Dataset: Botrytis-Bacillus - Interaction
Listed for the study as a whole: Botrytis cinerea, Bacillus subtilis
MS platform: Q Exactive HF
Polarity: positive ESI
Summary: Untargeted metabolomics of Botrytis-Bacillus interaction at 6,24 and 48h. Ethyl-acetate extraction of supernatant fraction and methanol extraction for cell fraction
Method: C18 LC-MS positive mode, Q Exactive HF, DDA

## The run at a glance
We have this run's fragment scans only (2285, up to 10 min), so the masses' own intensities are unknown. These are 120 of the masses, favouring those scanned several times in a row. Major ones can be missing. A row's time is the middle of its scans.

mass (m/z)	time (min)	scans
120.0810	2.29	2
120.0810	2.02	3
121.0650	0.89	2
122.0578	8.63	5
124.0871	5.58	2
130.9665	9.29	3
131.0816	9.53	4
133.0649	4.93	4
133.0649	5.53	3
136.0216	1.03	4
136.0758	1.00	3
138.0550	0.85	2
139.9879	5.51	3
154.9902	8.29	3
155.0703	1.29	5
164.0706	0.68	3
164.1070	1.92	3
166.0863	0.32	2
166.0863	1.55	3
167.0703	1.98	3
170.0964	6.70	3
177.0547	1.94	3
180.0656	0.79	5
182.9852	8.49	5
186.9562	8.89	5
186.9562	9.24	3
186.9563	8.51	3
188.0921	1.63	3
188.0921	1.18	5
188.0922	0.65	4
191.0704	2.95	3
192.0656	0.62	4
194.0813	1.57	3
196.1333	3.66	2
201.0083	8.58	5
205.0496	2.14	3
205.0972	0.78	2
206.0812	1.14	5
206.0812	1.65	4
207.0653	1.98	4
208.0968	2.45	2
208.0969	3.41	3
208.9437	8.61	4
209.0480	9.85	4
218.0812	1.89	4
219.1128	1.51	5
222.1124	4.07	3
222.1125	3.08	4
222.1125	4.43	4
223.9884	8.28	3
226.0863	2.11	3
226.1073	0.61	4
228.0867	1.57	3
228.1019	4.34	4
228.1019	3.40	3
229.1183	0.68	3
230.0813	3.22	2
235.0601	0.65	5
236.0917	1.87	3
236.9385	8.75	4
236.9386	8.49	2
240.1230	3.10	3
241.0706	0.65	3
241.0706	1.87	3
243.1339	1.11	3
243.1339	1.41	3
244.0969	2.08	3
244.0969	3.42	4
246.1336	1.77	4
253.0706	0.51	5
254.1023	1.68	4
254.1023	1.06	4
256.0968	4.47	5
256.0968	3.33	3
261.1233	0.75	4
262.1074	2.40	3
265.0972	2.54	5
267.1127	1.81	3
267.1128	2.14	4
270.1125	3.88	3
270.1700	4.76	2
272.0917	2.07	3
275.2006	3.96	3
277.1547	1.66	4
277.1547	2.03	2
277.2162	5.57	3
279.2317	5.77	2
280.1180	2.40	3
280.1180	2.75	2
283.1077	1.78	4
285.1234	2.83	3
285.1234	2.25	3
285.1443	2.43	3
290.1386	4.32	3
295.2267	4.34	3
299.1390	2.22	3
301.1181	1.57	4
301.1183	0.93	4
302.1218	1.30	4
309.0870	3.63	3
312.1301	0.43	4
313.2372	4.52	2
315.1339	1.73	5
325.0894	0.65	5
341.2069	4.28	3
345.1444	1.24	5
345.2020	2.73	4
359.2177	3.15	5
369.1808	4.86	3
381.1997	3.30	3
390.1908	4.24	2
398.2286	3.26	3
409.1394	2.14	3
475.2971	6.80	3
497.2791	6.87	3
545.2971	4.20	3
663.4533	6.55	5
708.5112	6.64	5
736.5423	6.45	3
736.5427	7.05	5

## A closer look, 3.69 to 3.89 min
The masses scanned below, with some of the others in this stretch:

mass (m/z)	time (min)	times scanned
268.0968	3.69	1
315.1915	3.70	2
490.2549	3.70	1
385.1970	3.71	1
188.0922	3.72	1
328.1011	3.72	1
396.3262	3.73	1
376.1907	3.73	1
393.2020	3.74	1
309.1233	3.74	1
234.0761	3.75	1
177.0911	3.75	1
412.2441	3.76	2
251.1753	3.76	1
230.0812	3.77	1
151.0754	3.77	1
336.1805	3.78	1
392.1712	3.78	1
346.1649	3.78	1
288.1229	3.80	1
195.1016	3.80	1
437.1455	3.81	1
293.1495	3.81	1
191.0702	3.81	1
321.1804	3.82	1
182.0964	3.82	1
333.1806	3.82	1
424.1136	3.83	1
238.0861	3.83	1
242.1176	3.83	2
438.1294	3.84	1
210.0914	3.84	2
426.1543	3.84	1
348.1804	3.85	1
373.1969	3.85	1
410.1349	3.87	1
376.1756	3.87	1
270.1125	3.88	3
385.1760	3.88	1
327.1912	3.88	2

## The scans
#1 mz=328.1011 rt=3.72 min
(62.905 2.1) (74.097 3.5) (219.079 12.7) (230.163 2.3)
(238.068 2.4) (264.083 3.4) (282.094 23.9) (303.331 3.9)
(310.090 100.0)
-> Best ion formula, uncertain: C17H15N2O5+. What was isolated is the M+1 isotope of that ion.

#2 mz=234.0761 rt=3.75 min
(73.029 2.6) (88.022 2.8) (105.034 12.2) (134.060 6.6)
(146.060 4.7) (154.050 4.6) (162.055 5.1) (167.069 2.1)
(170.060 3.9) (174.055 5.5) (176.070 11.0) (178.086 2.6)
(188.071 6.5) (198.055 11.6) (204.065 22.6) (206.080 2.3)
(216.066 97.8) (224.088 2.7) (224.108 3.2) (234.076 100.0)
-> C12H12NO4+; most likely C12H11NO4 as [M+H]+. No structure assigned.
Assigned peaks: 234.076 C12H12NO4+ (precursor); 216.066 C12H10NO3+; 204.065 C11H10NO3+; 198.055 C12H8NO2+; 188.071 C11H10NO2+; 174.055 C10H8NO2+; 170.060 C11H8NO+; 162.055 C9H8NO2+; 154.050 C7H8NO3+; 146.060 C9H8NO+; 134.060 C8H8NO+; 105.034 C7H5O+

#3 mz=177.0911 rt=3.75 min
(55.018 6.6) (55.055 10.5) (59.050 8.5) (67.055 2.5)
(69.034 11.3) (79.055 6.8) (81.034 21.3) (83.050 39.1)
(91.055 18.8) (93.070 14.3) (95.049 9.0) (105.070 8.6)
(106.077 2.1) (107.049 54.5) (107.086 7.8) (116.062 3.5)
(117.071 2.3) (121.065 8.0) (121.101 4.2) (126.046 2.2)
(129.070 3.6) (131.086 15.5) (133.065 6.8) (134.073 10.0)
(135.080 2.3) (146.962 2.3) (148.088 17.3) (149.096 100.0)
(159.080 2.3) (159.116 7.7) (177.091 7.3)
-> The ion is C11H13O2+. Possibly formed in the source.
Assigned peaks: 177.091 C11H13O2+ (precursor); 149.096 C10H13O+; 148.088 C10H12O+•; 134.073 C9H10O+•; 133.065 C9H9O+; 131.086 C10H11+; 121.101 C9H13+; 121.065 C8H9O+; 107.086 C8H11+; 107.049 C7H7O+; 105.070 C8H9+; 95.049 C6H7O+; 93.070 C7H9+; 91.055 C7H7+; 83.050 C5H7O+; 81.034 C5H5O+; 79.055 C6H7+; 69.034 C4H5O+; 59.050 C3H7O+; 55.055 C4H7+; 55.018 C3H3O+

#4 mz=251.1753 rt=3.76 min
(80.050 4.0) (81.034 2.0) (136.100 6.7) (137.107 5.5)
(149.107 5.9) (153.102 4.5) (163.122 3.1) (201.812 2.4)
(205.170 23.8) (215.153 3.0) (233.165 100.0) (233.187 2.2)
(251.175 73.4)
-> C14H23N2O2+; most likely C14H22N2O2 as [M+H]+. No structure assigned.
Assigned peaks: 251.175 C14H23N2O2+ (precursor); 233.165 C14H21N2O+; 205.170 C13H21N2+; 153.102 C8H13N2O+; 149.107 C9H13N2+; 137.107 C8H13N2+; 80.050 C5H6N+

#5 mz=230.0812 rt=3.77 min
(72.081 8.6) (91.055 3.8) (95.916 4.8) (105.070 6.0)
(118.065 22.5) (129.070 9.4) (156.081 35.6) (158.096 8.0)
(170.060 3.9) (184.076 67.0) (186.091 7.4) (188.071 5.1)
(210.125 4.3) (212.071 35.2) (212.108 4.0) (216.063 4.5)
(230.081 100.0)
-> Neutral losses: H2O to 212.071, CO2 to 186.091, CH2O2 to 184.076, C2H2O3 to 156.081. By mass alone: 118.065 C8H8N+, 105.070 C8H9+, 91.055 C7H7+, 72.081 C4H10N+.

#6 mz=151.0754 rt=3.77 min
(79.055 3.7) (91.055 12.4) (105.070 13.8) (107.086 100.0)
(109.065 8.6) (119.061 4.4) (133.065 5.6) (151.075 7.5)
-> The ion is C9H11O2+. Likely class: Benzene and substituted derivatives.
Assigned peaks: 151.075 C9H11O2+ (precursor); 133.065 C9H9O+; 109.065 C7H9O+; 107.086 C8H11+; 105.070 C8H9+; 91.055 C7H7+

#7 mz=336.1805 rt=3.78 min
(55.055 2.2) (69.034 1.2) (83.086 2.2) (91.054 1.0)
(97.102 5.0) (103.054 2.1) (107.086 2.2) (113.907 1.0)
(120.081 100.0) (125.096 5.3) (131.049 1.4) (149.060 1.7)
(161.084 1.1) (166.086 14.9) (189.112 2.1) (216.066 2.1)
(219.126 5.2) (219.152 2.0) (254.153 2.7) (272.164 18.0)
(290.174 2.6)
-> C18H26NO5+; most likely C18H25NO5 as [M+H]+. No structure assigned. Likely class: Carboxylic acids and derivatives.
Ranked candidates for C18H25NO5 [M+H]+: 9-[[(1S)-1-carboxy-2-phenylethyl]amino]-9-oxononanoic acid, O=C(O)CCCCCCCC(=O)NC(Cc1ccccc1)C(=O)O (in silico) 0.21; other 0.79
Assigned peaks: 166.086 C9H12NO2+; 125.096 C8H13O+; 120.081 C8H10N+; 97.102 C7H13+

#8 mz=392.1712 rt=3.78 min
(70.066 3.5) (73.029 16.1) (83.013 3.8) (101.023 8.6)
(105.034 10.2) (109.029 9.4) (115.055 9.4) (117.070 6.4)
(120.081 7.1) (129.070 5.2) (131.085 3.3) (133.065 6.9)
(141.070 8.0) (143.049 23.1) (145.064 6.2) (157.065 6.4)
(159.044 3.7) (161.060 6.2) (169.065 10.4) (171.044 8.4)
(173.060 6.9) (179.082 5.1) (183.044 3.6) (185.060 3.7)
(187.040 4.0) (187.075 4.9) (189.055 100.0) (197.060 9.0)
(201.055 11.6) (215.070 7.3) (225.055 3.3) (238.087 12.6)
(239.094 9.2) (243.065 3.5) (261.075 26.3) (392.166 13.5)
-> The ion is C20H26NO7+.
Assigned peaks: 261.075 C14H13O5+; 215.070 C13H11O3+; 201.055 C12H9O3+; 197.060 C13H9O2+; 189.055 C11H9O3+; 187.075 C12H11O2+; 173.060 C11H9O2+; 171.044 C11H7O2+; 169.065 C12H9O+; 161.060 C10H9O2+; 157.065 C11H9O+; 145.064 C10H9O+; 143.049 C10H7O+; 141.070 C11H9+; 133.065 C9H9O+; 129.070 C10H9+; 120.081 C8H10N+; 117.070 C9H9+; 115.055 C9H7+; 109.029 C6H5O2+; 105.034 C7H5O+; 101.023 C4H5O3+; 73.029 C3H5O2+

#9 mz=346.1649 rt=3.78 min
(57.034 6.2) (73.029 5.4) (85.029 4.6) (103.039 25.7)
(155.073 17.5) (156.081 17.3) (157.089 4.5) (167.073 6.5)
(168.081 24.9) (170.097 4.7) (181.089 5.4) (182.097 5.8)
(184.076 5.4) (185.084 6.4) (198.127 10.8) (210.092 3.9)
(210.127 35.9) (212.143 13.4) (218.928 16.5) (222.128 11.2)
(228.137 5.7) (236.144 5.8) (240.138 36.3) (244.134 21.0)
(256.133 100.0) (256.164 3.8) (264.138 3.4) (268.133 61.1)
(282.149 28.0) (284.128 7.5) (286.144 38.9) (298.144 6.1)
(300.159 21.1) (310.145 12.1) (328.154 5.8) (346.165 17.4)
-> C19H24NO5+; most likely C19H23NO5 as [M+H]+. No structure assigned.
Assigned peaks: 346.165 C19H24NO5+ (precursor); 328.154 C19H22NO4+; 310.145 C19H20NO3+; 300.159 C18H22NO3+; 298.144 C18H20NO3+; 286.144 C17H20NO3+; 284.128 C17H18NO3+; 282.149 C18H20NO2+; 256.133 C16H18NO2+; 244.134 C15H18NO2+; 240.138 C16H18NO+; 236.144 C17H18N+; 222.128 C16H16N+; 212.143 C15H18N+; 210.127 C15H16N+; 184.076 C12H10NO+; 182.097 C13H12N+; 170.097 C12H12N+; 168.081 C12H10N+; 156.081 C11H10N+; 155.073 C11H9N+•; 103.039 C4H7O3+; 85.029 C4H5O2+; 73.029 C3H5O2+; 57.034 C3H5O+

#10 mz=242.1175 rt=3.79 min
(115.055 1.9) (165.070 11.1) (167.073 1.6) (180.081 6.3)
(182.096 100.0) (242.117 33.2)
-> The ion is C15H16NO2+.
Assigned peaks: 242.117 C15H16NO2+ (precursor); 182.096 C13H12N+; 180.081 C13H10N+; 165.070 C13H9+

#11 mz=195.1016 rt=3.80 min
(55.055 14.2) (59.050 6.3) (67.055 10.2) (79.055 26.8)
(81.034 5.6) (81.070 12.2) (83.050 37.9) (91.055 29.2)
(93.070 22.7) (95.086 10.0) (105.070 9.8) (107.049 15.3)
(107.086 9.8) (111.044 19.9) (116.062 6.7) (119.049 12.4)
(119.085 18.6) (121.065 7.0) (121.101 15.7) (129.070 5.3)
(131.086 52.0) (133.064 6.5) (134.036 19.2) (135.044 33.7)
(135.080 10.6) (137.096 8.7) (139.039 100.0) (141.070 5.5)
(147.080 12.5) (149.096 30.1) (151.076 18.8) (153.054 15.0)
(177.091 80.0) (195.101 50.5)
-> C11H15O3+; most likely C11H14O3 as [M+H]+. No structure assigned.
Assigned peaks: 195.101 C11H15O3+ (precursor); 177.091 C11H13O2+; 153.054 C8H9O3+; 151.076 C9H11O2+; 149.096 C10H13O+; 147.080 C10H11O+; 141.070 C11H9+; 139.039 C7H7O3+; 137.096 C9H13O+; 135.080 C9H11O+; 135.044 C8H7O2+; 134.036 C8H6O2+•; 133.064 C9H9O+; 131.086 C10H11+; 129.070 C10H9+; 121.101 C9H13+; 121.065 C8H9O+; 119.085 C9H11+; 119.049 C8H7O+; 111.044 C6H7O2+; 107.086 C8H11+; 107.049 C7H7O+; 105.070 C8H9+; 95.086 C7H11+; 93.070 C7H9+; 91.055 C7H7+; 83.050 C5H7O+; 81.070 C6H9+; 81.034 C5H5O+; 79.055 C6H7+; 67.055 C5H7+; 59.050 C3H7O+; 55.055 C4H7+

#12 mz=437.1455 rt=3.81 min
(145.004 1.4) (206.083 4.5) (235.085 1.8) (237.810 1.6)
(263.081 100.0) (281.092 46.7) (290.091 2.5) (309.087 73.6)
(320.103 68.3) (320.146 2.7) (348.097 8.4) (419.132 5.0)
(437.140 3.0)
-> C22H21N4O6+; most likely C22H20N4O6 as [M+H]+. No structure assigned.
Assigned peaks: 281.092 C16H13N2O3+; 263.081 C16H11N2O2+

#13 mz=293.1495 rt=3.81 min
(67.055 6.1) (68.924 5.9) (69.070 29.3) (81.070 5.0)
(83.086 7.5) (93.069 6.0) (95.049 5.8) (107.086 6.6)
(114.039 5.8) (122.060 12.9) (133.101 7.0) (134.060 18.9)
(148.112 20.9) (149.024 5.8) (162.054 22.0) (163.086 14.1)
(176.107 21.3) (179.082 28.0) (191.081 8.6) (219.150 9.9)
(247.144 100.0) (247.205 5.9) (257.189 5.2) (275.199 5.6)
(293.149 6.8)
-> The ion is C15H21N2O4+.
Assigned peaks: 293.149 C15H21N2O4+ (precursor); 219.150 C13H19N2O+; 191.081 C10H11N2O2+; 179.082 C9H11N2O2+; 176.107 C11H14NO+; 163.086 C9H11N2O+; 162.054 C9H8NO2+; 149.024 C8H5O3+; 148.112 C10H14N+; 134.060 C8H8NO+; 133.101 C10H13+; 122.060 C7H8NO+; 107.086 C8H11+; 95.049 C6H7O+; 83.086 C6H11+; 81.070 C6H9+; 69.070 C5H9+; 67.055 C5H7+

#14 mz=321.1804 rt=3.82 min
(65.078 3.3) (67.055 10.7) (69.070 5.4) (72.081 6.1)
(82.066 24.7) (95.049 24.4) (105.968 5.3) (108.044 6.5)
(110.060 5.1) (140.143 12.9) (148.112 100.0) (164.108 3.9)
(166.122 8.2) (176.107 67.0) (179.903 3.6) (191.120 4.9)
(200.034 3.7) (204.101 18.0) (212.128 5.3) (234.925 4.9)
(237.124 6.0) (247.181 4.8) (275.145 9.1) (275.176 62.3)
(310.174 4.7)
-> C17H25N2O4+; most likely C17H24N2O4 as [M+H]+. No structure assigned. Likely class: Carboxylic acids and derivatives.
Assigned peaks: 275.176 C16H23N2O2+; 247.181 C15H23N2O+; 237.124 C12H17N2O3+; 212.128 C11H18NO3+; 176.107 C11H14NO+; 166.122 C10H16NO+; 148.112 C10H14N+; 140.143 C9H18N+; 110.060 C6H8NO+; 108.044 C6H6NO+; 95.049 C6H7O+; 82.066 C5H8N+; 72.081 C4H10N+; 69.070 C5H9+; 67.055 C5H7+

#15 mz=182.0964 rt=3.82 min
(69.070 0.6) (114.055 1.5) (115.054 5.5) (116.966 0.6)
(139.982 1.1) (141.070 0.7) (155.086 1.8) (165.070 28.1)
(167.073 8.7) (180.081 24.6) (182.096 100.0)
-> The ion is C13H12N+.
Assigned peaks: 182.096 C13H12N+ (precursor); 165.070 C13H9+; 155.086 C12H11+; 115.054 C9H7+

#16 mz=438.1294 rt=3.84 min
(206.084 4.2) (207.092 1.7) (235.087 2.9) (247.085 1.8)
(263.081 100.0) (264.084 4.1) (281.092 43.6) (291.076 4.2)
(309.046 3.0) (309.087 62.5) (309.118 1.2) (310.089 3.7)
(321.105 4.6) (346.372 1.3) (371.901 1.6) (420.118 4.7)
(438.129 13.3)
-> C22H20N3O7+; most likely C22H19N3O7 as [M+H]+. No structure assigned.
Ranked candidates for C22H19N3O7 [M+H]+: O=C(O)CCC(NC(=O)c1cc2c([nH]c3ccccc32)c(-c2ccc(CO)o2)n1)C(=O)O (in silico) 0.21; other 0.79
Assigned peaks: 438.129 C22H20N3O7+ (precursor); 291.076 C17H11N2O3+; 281.092 C16H13N2O3+; 263.081 C16H11N2O2+

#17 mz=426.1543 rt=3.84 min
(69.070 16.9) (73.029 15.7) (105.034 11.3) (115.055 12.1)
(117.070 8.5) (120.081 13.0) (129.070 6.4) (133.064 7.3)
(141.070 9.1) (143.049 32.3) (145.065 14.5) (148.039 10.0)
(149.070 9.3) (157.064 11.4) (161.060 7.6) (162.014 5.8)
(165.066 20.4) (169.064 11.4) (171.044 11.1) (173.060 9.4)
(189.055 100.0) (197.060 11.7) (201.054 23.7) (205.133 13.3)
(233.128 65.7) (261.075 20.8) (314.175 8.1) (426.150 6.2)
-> C23H24NO7+; most likely C23H23NO7 as [M+H]+. No structure assigned.
Assigned peaks: 201.054 C12H9O3+; 197.060 C13H9O2+; 189.055 C11H9O3+; 173.060 C11H9O2+; 171.044 C11H7O2+; 169.064 C12H9O+; 161.060 C10H9O2+; 148.039 C8H6NO2+; 145.065 C10H9O+; 143.049 C10H7O+; 141.070 C11H9+; 133.064 C9H9O+; 129.070 C10H9+; 120.081 C8H10N+; 117.070 C9H9+; 115.055 C9H7+; 105.034 C7H5O+; 73.029 C3H5O2+; 69.070 C5H9+

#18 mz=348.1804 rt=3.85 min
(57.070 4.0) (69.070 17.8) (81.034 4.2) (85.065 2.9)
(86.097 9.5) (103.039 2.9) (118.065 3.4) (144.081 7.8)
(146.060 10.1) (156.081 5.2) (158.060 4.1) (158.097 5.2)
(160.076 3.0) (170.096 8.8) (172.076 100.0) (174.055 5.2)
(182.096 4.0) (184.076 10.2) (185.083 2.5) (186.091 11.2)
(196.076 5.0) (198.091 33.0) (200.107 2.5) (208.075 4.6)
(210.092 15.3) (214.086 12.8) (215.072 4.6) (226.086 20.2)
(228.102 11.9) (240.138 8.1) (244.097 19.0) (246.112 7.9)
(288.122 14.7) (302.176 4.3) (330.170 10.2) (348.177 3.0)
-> The ion is C19H26NO5+.
Assigned peaks: 330.170 C19H24NO4+; 302.176 C18H24NO3+; 246.112 C14H16NO3+; 244.097 C14H14NO3+; 228.102 C14H14NO2+; 215.072 C13H11O3+; 214.086 C13H12NO2+; 198.091 C13H12NO+; 186.091 C12H12NO+; 184.076 C12H10NO+; 174.055 C10H8NO2+; 172.076 C11H10NO+; 170.096 C12H12N+; 158.097 C11H12N+; 158.060 C10H8NO+; 156.081 C11H10N+; 146.060 C9H8NO+; 144.081 C10H10N+; 86.097 C5H12N+; 81.034 C5H5O+; 69.070 C5H9+

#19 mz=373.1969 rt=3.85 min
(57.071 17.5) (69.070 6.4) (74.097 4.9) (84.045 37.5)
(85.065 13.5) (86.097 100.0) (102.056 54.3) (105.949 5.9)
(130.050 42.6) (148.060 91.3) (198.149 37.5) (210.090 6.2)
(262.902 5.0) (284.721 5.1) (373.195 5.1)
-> C17H29N2O7+; most likely C17H28N2O7 as [M+H]+. No structure assigned.
Assigned peaks: 373.195 C17H29N2O7+ (precursor); 198.149 C11H20NO2+; 148.060 C5H10NO4+; 130.050 C5H8NO3+; 102.056 C4H8NO2+; 86.097 C5H12N+; 85.065 C5H9O+; 84.045 C4H6NO+; 74.097 C4H12N+; 69.070 C5H9+; 57.071 C4H9+

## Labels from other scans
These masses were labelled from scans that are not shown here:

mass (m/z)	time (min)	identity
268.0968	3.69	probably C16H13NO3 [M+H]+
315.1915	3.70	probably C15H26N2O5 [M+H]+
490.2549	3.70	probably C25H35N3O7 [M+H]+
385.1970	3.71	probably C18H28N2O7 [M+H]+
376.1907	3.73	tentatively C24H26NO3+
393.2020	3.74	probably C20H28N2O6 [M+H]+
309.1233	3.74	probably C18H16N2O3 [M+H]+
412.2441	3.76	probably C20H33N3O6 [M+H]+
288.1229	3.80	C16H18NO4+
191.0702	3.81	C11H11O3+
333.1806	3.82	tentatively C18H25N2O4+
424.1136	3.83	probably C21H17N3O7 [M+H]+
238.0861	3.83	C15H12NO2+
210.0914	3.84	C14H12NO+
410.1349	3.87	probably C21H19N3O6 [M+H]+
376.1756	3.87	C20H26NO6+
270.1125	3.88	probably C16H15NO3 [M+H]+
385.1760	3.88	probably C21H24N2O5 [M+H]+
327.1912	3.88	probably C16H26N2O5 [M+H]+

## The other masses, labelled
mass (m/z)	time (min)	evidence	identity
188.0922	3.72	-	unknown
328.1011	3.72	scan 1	perhaps an isotope peak of C17H15N2O5+
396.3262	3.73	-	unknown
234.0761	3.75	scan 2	probably C12H11NO4 [M+H]+
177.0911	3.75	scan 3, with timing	probably [M+H-H2O]+ of the molecule that gives 195.1016 (C11H14O3)
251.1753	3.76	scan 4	probably C14H22N2O2 [M+H]+
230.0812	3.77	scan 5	unknown
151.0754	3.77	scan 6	C9H11O2+
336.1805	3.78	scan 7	probably C18H25NO5 [M+H]+
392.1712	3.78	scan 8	C20H26NO7+
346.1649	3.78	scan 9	probably C19H23NO5 [M+H]+
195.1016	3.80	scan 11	probably C11H14O3 [M+H]+
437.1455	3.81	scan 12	probably C22H20N4O6 [M+H]+
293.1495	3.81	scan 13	C15H21N2O4+
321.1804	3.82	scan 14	probably C17H24N2O4 [M+H]+
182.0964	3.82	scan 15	C13H12N+
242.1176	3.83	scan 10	C15H16NO2+
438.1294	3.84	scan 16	probably C22H19N3O7 [M+H]+
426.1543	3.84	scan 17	probably C23H23NO7 [M+H]+
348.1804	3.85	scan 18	C19H26NO5+
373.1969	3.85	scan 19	probably C17H28N2O7 [M+H]+

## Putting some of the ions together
- At 3.80 min, 2 masses probably come from one molecule, C11H14O3: 195.1016 [M+H]+ and 177.0911 [M+H-H2O]+.